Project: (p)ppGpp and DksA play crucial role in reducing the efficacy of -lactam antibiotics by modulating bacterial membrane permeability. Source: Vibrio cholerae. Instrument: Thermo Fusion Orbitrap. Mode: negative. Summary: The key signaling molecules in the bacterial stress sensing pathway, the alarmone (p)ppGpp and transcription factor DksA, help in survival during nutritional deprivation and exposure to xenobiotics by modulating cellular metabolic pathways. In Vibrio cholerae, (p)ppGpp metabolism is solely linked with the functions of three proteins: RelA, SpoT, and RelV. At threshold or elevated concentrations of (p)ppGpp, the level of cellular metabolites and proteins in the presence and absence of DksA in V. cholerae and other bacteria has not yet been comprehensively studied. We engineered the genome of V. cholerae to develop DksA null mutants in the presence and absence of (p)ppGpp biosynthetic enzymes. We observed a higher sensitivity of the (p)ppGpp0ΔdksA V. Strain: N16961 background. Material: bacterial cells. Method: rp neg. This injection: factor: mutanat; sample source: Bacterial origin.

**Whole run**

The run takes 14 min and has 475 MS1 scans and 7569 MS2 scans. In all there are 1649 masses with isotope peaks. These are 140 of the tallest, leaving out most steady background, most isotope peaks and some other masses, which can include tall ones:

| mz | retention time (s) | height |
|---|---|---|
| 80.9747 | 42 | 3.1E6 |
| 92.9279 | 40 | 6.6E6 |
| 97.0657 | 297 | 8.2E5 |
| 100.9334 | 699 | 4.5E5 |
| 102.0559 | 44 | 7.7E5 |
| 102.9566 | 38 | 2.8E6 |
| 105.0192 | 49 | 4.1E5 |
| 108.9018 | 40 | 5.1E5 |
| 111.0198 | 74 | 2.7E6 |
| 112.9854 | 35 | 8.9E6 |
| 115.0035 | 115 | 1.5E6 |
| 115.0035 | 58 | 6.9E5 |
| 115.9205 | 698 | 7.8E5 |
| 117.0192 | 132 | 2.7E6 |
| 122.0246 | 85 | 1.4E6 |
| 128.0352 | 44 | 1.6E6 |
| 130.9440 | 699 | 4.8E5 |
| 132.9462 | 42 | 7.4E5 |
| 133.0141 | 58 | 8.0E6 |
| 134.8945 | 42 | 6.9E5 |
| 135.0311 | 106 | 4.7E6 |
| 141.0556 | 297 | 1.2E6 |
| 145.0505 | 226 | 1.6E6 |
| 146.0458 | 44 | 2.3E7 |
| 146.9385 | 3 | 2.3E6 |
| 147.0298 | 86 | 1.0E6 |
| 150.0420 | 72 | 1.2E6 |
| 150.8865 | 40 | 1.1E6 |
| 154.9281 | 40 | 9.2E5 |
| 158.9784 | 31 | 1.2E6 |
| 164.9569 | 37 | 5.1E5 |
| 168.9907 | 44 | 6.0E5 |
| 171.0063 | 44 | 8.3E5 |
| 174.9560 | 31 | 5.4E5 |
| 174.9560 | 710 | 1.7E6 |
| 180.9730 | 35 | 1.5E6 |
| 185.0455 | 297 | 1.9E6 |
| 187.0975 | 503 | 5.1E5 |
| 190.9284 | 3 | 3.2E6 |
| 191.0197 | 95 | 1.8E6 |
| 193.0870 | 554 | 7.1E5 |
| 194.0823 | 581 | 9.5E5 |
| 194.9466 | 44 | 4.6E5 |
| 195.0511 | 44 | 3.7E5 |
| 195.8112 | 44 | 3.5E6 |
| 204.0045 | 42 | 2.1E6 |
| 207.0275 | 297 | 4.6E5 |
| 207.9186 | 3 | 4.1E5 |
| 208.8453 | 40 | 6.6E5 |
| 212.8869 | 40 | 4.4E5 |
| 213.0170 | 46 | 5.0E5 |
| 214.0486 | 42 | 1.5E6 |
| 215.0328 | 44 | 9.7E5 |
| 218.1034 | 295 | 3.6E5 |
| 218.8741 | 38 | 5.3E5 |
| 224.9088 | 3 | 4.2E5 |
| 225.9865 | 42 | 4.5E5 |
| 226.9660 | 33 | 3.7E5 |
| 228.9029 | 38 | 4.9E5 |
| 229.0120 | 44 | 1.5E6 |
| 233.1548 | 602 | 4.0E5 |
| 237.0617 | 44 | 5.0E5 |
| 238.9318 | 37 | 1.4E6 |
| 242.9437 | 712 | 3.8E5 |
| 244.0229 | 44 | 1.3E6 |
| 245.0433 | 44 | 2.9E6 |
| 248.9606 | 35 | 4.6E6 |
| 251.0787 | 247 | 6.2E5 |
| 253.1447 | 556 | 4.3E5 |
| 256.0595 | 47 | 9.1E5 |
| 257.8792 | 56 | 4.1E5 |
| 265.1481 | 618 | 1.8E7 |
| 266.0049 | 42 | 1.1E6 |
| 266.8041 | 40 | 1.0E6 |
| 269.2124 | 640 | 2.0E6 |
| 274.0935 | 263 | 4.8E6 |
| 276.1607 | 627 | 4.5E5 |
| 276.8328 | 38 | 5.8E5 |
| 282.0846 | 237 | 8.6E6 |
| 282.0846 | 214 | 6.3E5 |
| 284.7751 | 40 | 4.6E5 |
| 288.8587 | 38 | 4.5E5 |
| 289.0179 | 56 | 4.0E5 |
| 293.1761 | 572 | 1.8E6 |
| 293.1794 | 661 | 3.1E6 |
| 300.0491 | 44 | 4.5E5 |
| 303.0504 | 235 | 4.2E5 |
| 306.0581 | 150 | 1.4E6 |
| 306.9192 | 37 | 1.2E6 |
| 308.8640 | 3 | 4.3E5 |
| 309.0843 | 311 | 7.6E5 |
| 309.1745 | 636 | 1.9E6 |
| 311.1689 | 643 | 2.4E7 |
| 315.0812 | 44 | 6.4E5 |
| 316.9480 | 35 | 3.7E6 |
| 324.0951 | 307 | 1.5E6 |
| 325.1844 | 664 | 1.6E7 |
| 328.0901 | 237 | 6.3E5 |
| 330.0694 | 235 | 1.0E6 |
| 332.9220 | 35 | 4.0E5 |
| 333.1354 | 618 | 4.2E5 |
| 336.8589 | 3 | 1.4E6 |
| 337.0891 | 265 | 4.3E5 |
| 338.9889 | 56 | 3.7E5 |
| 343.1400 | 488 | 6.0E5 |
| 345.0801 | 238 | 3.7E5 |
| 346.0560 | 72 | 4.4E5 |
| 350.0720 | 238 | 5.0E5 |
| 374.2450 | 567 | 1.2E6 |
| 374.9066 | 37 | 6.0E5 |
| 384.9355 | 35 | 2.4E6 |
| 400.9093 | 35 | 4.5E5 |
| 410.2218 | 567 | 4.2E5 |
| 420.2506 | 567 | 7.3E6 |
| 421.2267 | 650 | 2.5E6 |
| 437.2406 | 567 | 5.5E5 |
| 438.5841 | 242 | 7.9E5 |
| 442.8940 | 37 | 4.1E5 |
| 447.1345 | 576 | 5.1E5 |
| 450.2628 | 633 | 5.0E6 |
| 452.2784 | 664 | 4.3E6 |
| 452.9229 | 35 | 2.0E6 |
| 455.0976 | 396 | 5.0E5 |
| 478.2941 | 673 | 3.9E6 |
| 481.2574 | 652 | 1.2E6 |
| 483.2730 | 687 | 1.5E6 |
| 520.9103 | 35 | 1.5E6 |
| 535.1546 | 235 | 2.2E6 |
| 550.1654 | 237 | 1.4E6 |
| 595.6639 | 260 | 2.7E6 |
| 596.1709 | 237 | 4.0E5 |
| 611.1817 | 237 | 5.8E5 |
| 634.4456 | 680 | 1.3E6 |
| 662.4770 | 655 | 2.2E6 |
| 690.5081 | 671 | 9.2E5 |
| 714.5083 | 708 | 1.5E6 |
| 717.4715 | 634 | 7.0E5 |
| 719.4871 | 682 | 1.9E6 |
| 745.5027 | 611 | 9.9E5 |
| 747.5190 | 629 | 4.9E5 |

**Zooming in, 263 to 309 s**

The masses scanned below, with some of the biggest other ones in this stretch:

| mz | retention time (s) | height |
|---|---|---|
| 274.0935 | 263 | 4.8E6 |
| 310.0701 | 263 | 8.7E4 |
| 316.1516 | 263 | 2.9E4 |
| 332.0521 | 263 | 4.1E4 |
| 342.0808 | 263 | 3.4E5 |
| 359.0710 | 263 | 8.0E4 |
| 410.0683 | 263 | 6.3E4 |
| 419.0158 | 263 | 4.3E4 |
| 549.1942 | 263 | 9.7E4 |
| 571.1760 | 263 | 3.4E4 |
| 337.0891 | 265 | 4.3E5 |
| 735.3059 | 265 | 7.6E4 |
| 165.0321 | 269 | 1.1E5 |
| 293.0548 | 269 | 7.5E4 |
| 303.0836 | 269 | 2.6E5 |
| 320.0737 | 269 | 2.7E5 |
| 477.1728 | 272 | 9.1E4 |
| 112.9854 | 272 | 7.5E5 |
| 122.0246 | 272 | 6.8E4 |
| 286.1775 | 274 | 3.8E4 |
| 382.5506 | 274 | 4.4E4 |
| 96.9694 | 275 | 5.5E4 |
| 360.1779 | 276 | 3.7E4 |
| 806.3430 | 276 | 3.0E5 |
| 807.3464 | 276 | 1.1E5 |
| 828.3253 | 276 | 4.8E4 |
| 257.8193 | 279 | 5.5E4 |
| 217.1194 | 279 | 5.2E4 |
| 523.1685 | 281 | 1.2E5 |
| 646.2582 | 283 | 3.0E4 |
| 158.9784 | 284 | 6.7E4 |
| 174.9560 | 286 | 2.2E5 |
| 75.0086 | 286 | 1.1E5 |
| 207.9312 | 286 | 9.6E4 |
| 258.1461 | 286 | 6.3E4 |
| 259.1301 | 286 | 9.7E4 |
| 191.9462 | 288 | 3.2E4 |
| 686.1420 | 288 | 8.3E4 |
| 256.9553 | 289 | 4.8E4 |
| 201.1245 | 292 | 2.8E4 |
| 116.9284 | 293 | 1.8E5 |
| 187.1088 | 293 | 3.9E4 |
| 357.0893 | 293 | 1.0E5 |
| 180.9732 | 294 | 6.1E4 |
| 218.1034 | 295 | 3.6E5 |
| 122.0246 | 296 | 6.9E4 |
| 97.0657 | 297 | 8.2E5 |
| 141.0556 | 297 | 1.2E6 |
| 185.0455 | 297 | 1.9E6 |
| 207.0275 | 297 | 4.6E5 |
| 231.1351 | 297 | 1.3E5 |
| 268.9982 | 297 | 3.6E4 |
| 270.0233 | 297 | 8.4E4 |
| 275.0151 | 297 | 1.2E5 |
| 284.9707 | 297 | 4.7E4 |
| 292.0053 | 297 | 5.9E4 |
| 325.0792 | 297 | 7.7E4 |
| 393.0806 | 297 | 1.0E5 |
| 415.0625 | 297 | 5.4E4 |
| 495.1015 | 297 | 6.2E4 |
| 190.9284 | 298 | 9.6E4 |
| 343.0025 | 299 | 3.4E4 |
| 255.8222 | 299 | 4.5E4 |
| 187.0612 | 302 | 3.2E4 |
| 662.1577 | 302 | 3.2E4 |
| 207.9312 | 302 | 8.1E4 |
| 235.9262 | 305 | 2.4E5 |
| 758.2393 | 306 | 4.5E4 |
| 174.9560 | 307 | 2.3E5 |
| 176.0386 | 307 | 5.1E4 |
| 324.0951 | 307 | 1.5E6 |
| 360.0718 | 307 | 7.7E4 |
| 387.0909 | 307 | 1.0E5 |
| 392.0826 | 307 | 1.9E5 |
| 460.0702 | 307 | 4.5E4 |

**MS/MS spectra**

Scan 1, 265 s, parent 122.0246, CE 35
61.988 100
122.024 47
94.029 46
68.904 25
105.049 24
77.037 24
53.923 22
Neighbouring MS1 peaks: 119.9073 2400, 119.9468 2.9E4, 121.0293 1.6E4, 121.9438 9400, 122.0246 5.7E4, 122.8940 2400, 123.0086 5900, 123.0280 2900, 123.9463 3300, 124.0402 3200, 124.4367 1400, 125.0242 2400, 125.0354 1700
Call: Tentative composition C6H4NO2-. A better scan would help confirm this. Some main peaks are unassigned, so the spectrum may be mixed.

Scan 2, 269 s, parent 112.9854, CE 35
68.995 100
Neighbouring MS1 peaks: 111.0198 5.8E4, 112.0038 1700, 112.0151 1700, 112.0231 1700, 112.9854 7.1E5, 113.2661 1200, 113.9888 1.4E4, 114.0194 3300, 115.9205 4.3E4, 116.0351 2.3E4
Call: Tentatively Trifluoroacetic acid, O=C(O)C(F)(F)F (C2HF3O2, [M-H]-).
Chance of each structure for C2HF3O2 [M-H]-:
  Trifluoroacetic acid, O=C(O)C(F)(F)F: 0.51
  something else: 0.49
Annotated peaks:
  68.995 CF3-

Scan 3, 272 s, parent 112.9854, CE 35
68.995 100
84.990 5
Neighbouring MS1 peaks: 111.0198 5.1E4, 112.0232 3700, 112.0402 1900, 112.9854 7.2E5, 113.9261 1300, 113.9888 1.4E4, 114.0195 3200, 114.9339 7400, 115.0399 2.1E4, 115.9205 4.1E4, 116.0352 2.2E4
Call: Tentatively Trifluoroacetic acid, O=C(O)C(F)(F)F or a related isomer (C2HF3O2, [M-H]-).
Chance of each structure for C2HF3O2 [M-H]-:
  Trifluoroacetic acid, O=C(O)C(F)(F)F: 0.48
  something else: 0.52
Annotated peaks:
  68.995 CF3-
  84.990 CF3O-

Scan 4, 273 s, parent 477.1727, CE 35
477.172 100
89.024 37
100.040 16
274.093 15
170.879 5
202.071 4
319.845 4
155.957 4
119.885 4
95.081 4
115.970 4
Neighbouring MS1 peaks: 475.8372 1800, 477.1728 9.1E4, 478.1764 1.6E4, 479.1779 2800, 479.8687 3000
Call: Tentatively (NAG)(anNAM)-None, CC(=O)NC1C(OC2C3COC(O3)C(NC(C)=O)C2OC(C)C(=O)O)OC(CO)C(O)C1O or a related isomer (C19H30N2O12, [M-H]-).
Chance of each structure:
  (NAG)(anNAM)-None, CC(=O)NC1C(OC2C3COC(O3)C(NC(C)=O)C2OC(C)C(=O)O)OC(CO)C(O)C1O as [M-H]-: 0.32
  (NAG)(NAM)-None, CC(=O)NC1C(OC2C(CO)OC(O)C(NC(C)=O)C2OC(C)C(=O)O)OC(CO)C(O)C1O as [M-H-H2O]-: 0.06
  something else: 0.62
Annotated peaks:
  89.024 C3H5O3-
  100.040 C4H6NO2-
  202.071 C8H12NO5-
  274.093 C11H16NO7-
  477.172 C19H29N2O12- (precursor)

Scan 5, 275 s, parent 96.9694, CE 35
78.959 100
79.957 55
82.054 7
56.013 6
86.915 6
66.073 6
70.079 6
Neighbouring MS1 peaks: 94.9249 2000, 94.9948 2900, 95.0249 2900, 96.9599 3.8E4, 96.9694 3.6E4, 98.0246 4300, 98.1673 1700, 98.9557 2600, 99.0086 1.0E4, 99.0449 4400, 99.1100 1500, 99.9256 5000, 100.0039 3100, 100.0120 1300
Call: Likely inorganic or metal-containing ion. The spectrum may be mixed.

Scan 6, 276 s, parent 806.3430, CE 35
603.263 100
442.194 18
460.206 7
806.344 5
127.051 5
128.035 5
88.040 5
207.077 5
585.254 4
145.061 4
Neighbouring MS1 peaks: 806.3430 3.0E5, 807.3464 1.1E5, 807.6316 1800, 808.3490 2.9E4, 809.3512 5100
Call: Tentatively CC(=O)NC1C(O)OC(CO)C(O)C1OC(C)C(=O)NC(C)C(=O)NC(CCC(=O)NC(CCCC(N)C(=O)O)C(=O)NC(C)C(=O)NC(C)C(=O)O)C(=O)O or a related isomer (C32H53N7O17, [M-H]-).
Annotated peaks:
  88.040 C3H6NO2-
  127.051 C5H7N2O2-
  128.035 C5H6NO3-
  145.061 C5H9N2O3-
  207.077 C10H11N2O3-
  442.194 C18H28N5O8-
  603.263 C24H39N6O12-
  806.344 C32H52N7O17- (precursor)

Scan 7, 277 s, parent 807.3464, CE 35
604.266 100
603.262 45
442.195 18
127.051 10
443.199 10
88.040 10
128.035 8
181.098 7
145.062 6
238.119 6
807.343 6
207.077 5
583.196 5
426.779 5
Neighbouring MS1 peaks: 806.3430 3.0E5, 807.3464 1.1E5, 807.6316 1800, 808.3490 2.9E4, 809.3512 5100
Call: Ion C32H52N7O17-, likely [M-H]- of C32H53N7O17; structure open. The selected precursor is its M+1 isotope peak.

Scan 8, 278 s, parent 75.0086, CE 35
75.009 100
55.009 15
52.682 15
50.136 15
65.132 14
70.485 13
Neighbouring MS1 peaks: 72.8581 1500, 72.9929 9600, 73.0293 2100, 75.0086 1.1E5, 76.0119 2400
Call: Ion formula C2H3O3-; adduct and structure open. A better scan would help confirm this.

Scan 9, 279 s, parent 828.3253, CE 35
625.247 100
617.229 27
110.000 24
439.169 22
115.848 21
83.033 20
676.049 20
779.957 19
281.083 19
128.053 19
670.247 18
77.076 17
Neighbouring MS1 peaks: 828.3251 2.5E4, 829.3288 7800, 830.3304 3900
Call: Elutes with scan 6, and together they fit one molecule, C32H53N7O17, as [M-H]- there and [M+Na-2H]- here. That would make the ion C32H51N7NaO17-.
Annotated peaks:
  110.000 C3N3O2-

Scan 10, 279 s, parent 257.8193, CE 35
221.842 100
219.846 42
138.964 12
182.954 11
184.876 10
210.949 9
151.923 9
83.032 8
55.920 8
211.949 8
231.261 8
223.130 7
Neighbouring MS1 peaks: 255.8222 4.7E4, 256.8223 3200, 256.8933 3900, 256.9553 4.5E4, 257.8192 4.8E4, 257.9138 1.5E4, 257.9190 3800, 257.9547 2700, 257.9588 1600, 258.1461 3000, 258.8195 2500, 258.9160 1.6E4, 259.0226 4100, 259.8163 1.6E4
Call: Likely inorganic or metal-containing ion.

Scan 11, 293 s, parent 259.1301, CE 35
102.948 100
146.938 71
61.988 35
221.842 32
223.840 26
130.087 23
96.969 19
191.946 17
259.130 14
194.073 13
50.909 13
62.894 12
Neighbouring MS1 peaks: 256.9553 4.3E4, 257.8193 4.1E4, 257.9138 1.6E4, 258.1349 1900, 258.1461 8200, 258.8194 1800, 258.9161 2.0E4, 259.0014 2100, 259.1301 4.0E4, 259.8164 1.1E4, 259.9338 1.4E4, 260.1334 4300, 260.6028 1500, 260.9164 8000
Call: Ion formula C11H19N2O5-; adduct and structure open. A better scan would help confirm this. Some main peaks are unassigned, so the spectrum may be mixed.

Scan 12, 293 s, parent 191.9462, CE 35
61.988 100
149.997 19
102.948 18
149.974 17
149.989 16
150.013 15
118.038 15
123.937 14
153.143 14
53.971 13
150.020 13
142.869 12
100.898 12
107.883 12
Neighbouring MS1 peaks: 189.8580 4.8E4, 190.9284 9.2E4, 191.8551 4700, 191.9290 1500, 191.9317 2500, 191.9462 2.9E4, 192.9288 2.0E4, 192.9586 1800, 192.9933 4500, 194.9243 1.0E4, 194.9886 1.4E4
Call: Likely inorganic or metal-containing ion. A better scan would help confirm this.

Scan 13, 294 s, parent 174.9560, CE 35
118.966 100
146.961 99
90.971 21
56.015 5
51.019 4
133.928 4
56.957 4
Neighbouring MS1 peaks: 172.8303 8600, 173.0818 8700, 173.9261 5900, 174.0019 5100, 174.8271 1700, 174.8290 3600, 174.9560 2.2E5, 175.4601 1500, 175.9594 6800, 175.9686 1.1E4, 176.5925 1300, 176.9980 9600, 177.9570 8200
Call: Likely calcium adduct ion: CaC3H3O6-.

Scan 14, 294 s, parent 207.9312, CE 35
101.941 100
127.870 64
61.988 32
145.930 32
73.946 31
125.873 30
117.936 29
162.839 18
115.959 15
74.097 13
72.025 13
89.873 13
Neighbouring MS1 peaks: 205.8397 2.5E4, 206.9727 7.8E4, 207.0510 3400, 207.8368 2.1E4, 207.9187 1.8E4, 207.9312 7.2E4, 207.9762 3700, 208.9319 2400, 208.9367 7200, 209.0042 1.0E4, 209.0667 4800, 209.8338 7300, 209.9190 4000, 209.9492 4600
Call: Likely inorganic or metal-containing ion.

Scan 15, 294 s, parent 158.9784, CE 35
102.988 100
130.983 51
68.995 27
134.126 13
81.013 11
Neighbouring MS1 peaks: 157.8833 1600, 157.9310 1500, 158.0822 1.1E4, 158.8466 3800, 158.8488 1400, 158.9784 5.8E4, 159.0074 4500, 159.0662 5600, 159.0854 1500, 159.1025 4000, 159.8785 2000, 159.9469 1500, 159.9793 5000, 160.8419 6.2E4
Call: Likely magnesium adduct ion: MgC3H3O6-. A better scan would help confirm this.

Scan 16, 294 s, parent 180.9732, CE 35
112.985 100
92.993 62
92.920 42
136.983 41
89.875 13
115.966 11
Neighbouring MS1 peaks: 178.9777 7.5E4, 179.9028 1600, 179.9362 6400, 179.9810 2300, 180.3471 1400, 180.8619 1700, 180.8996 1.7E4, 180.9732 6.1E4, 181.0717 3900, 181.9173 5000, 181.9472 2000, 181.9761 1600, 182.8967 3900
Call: Likely inorganic or metal-containing ion.

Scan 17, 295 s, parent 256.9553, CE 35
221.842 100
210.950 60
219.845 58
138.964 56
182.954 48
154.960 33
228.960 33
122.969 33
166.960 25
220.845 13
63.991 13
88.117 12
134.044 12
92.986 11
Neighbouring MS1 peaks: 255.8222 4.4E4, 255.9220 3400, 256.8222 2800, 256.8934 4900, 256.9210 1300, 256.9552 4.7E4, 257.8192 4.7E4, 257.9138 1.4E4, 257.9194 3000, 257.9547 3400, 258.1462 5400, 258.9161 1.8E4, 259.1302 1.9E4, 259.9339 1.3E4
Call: Likely inorganic or metal-containing ion.

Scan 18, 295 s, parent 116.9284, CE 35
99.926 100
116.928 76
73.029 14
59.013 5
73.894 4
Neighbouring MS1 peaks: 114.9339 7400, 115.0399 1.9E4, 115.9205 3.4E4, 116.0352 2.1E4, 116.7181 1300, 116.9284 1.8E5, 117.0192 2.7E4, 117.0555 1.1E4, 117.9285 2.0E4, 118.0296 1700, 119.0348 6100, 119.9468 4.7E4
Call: Likely inorganic or metal-containing ion. A better scan would help confirm this.

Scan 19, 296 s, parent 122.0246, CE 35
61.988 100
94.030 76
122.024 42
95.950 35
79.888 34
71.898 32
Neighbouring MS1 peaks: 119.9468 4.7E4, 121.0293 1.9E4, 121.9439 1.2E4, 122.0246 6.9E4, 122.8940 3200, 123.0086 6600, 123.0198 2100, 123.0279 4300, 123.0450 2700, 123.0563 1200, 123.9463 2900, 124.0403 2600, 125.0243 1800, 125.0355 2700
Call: Ion formula C6H4NO2-; adduct and structure open. A better scan would help confirm this. Some main peaks are unassigned, so the spectrum may be mixed.

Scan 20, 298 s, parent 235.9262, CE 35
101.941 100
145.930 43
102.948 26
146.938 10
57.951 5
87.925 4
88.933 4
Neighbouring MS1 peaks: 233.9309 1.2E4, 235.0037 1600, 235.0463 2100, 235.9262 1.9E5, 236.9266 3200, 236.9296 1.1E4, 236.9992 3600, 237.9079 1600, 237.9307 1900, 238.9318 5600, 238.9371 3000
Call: Likely inorganic or metal-containing ion.

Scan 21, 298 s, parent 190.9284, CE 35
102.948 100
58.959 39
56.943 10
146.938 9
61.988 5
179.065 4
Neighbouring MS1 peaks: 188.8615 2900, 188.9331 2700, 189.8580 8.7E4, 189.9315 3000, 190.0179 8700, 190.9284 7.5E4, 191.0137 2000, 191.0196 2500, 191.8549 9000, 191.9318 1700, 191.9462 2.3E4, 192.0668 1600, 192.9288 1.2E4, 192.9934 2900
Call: Likely inorganic or metal-containing ion.

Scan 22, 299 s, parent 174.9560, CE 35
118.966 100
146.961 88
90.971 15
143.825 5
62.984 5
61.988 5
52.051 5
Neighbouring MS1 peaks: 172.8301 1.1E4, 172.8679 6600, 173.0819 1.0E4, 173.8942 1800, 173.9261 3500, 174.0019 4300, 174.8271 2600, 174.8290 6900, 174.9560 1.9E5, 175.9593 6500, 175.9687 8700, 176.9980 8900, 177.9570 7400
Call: Likely calcium adduct ion: CaC3H3O6-.

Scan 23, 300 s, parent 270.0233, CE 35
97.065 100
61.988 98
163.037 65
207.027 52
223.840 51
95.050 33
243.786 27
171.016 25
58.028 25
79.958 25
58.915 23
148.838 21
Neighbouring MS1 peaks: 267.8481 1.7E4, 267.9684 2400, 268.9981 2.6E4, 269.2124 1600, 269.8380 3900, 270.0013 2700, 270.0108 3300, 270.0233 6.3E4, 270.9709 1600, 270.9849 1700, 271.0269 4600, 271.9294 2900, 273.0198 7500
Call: Formula: undetermined. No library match.

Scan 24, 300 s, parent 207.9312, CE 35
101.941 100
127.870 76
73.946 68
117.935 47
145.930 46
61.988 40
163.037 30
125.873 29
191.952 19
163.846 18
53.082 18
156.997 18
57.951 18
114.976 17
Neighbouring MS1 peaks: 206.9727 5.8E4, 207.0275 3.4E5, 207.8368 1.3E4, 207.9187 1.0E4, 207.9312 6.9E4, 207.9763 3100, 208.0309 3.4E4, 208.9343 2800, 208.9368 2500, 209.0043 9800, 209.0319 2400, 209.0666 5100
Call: Likely inorganic or metal-containing ion.

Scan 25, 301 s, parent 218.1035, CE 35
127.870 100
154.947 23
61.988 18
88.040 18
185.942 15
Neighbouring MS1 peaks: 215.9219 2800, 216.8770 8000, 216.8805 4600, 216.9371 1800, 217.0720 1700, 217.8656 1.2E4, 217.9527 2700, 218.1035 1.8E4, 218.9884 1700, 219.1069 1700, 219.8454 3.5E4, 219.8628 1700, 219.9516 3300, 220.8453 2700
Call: Ion formula C9H16NO5-; adduct and structure open. Some main peaks are unassigned, so the spectrum may be mixed.

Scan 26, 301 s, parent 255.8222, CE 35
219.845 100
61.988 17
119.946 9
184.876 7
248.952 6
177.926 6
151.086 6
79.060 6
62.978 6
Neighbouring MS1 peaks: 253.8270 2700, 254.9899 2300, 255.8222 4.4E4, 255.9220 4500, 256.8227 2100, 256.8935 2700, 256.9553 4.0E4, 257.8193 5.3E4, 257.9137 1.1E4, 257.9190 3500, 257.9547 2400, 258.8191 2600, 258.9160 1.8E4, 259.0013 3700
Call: Likely inorganic or metal-containing ion. A better scan would help confirm this.

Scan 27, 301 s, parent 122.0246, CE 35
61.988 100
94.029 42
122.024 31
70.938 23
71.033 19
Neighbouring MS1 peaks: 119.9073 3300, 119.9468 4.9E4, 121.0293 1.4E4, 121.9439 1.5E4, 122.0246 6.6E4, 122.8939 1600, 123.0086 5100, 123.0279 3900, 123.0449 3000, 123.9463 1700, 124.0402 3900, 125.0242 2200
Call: Ion formula C6H4NO2-; adduct and structure open. A better scan would help confirm this. Some main peaks are unassigned, so the spectrum may be mixed.

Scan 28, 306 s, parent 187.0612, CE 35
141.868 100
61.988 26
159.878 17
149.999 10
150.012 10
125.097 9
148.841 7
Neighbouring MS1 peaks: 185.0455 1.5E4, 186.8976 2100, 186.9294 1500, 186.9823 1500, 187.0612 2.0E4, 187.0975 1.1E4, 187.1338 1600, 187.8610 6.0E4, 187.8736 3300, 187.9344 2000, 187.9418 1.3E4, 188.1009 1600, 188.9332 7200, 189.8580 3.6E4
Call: Tentative composition C8H11O5-. This ion alone may not settle the call. Some main peaks are unassigned, so the spectrum may be mixed.

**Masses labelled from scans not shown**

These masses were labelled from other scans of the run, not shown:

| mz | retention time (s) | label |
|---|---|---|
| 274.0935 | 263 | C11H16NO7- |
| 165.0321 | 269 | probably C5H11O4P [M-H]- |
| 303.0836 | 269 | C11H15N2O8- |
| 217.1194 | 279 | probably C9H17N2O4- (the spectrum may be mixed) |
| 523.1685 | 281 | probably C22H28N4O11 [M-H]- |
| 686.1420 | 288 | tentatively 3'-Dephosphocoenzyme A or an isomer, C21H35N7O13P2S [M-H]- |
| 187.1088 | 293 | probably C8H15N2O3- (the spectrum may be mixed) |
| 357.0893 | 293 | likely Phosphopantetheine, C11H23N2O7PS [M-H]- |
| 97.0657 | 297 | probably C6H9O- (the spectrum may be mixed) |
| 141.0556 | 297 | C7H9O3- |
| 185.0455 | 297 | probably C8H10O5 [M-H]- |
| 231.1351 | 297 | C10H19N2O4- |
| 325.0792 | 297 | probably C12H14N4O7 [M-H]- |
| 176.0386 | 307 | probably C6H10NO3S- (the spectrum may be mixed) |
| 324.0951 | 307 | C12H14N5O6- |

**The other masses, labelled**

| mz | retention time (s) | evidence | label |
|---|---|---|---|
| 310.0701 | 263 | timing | probably [M+Cl]- of the molecule that gives 274.0935 (C11H17NO7) |
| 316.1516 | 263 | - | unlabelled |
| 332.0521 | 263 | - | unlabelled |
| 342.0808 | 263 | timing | probably [M-H+HCOONa]- of the molecule that gives 274.0935 (C11H17NO7) |
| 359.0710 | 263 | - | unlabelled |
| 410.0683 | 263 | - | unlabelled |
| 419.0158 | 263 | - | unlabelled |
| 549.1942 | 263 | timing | probably [2M-H]- of the molecule that gives 274.0935 (C11H17NO7) |
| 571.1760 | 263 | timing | probably [2M+Na-2H]- of the molecule that gives 274.0935 (C11H17NO7) |
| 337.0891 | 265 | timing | probably [M+NO3]- of the molecule that gives 274.0935 (C11H17NO7) |
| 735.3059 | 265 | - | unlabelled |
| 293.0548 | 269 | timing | probably [M+Cl]- of the molecule that gives 303.0836 (C10H14N2O6) |
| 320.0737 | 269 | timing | probably [M+NO3]- of the molecule that gives 303.0836 (C10H14N2O6) |
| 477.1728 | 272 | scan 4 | tentatively (NAG)(anNAM)-None or an isomer, C19H30N2O12 [M-H]- |
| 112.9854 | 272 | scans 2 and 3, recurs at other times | tentatively Trifluoroacetic acid, C2HF3O2 [M-H]-, usually a lab contaminant (perhaps background, or a peak's tail) |
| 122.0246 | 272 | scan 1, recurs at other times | tentatively C6H4NO2- (the spectrum may be mixed) (perhaps background, or a peak's tail) |
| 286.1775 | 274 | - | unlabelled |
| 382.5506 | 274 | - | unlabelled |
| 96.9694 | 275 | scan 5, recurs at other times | probably an inorganic or metal-containing ion (perhaps background, or a peak's tail) |
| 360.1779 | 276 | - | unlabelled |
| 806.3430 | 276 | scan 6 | tentatively CC(=O)NC1C(O)OC(CO)C(O)C1OC(C)C(=O)NC(C)C(=O)NC(CCC(=O)NC(CCCC(N)C(=O)O)C(=O)NC(C)C(=O)NC(C)C(=O)O)C(=O)O or an isomer, C32H53N7O17 [M-H]- |
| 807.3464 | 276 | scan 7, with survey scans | probably an isotope peak of 806.3430 |
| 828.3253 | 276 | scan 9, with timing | probably [M+Na-2H]- of the molecule that gives 806.3430 (C32H53N7O17) |
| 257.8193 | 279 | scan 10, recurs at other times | probably an inorganic or metal-containing ion (perhaps background, or a peak's tail) |
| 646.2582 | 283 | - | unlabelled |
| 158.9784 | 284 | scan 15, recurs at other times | probably a magnesium adduct ion (perhaps background, or a peak's tail) |
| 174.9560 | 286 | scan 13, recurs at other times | probably a calcium adduct ion (perhaps background, or a peak's tail) |
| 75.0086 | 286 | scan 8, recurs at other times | probably C2H3O3- (perhaps background, or a peak's tail) |
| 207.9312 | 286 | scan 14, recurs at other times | probably an inorganic or metal-containing ion (perhaps background, or a peak's tail) |
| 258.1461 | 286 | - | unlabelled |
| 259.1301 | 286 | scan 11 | probably C11H19N2O5- (the spectrum may be mixed) |
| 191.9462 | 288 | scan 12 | probably an inorganic or metal-containing ion |
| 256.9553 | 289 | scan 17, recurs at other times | probably an inorganic or metal-containing ion (perhaps background, or a peak's tail) |
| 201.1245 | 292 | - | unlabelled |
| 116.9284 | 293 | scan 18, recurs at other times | probably an inorganic or metal-containing ion (perhaps background, or a peak's tail) |
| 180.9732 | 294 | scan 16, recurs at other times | probably an inorganic or metal-containing ion (perhaps background, or a peak's tail) |
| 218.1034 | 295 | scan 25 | probably C9H16NO5- (the spectrum may be mixed) |
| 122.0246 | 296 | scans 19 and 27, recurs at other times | probably C6H4NO2- (the spectrum may be mixed) (perhaps background, or a peak's tail) |
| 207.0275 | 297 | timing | probably [M+Na-2H]- of the molecule that gives 185.0455 (C8H10O5) |
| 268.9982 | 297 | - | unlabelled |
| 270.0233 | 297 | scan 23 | unlabelled |
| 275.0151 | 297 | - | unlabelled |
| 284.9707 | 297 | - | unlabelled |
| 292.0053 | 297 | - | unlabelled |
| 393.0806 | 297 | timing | probably [2M+Na-2H]- of the molecule that gives 185.0455 (C8H10O5) |
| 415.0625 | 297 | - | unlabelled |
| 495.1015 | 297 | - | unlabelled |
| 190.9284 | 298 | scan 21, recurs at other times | probably an inorganic or metal-containing ion (perhaps background, or a peak's tail) |
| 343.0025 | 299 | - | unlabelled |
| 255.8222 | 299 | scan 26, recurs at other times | probably an inorganic or metal-containing ion (perhaps background, or a peak's tail) |
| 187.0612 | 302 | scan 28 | tentatively C8H11O5- (the spectrum may be mixed) |
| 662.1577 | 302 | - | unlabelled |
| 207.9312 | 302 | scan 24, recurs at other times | probably an inorganic or metal-containing ion (perhaps background, or a peak's tail) |
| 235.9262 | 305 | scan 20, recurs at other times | probably an inorganic or metal-containing ion (perhaps background, or a peak's tail) |
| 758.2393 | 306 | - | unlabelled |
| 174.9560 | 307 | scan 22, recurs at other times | probably a calcium adduct ion (perhaps background, or a peak's tail) |
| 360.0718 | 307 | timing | probably [M+Cl]- of the molecule that gives 324.0951 (C12H15N5O6) |
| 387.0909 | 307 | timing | probably [M+NO3]- of the molecule that gives 324.0951 (C12H15N5O6) |
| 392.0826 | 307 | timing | probably [M-H+HCOONa]- of the molecule that gives 324.0951 (C12H15N5O6) |
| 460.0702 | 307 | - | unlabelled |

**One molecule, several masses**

- At 263 s, 6 masses probably come from one molecule, C11H17NO7: 274.0935 [M-H]-, 310.0701 [M+Cl]-, 337.0891 [M+NO3]-, 342.0808 [M-H+HCOONa]-, 549.1942 [2M-H]- and 571.1760 [2M+Na-2H]-.
- At 269 s, 3 masses probably come from one molecule, C10H14N2O6: 303.0836 [M+HCOO]-, 293.0548 [M+Cl]- and 320.0737 [M+NO3]-.
- At 276 s, 2 masses probably come from one molecule, tentatively CC(=O)NC1C(O)OC(CO)C(O)C1OC(C)C(=O)NC(C)C(=O)NC(CCC(=O)NC(CCCC(N)C(=O)O)C(=O)NC(C)C(=O)NC(C)C(=O)O)C(=O)O or an isomer (C32H53N7O17): 806.3430 [M-H]- and 828.3253 [M+Na-2H]-.
- At 297 s, 3 masses probably come from one molecule, C8H10O5: 185.0455 [M-H]-, 207.0275 [M+Na-2H]- and 393.0806 [2M+Na-2H]-.
- At 307 s, 4 masses probably come from one molecule, C12H15N5O6: 324.0951 [M-H]-, 360.0718 [M+Cl]-, 387.0909 [M+NO3]- and 392.0826 [M-H+HCOONa]-.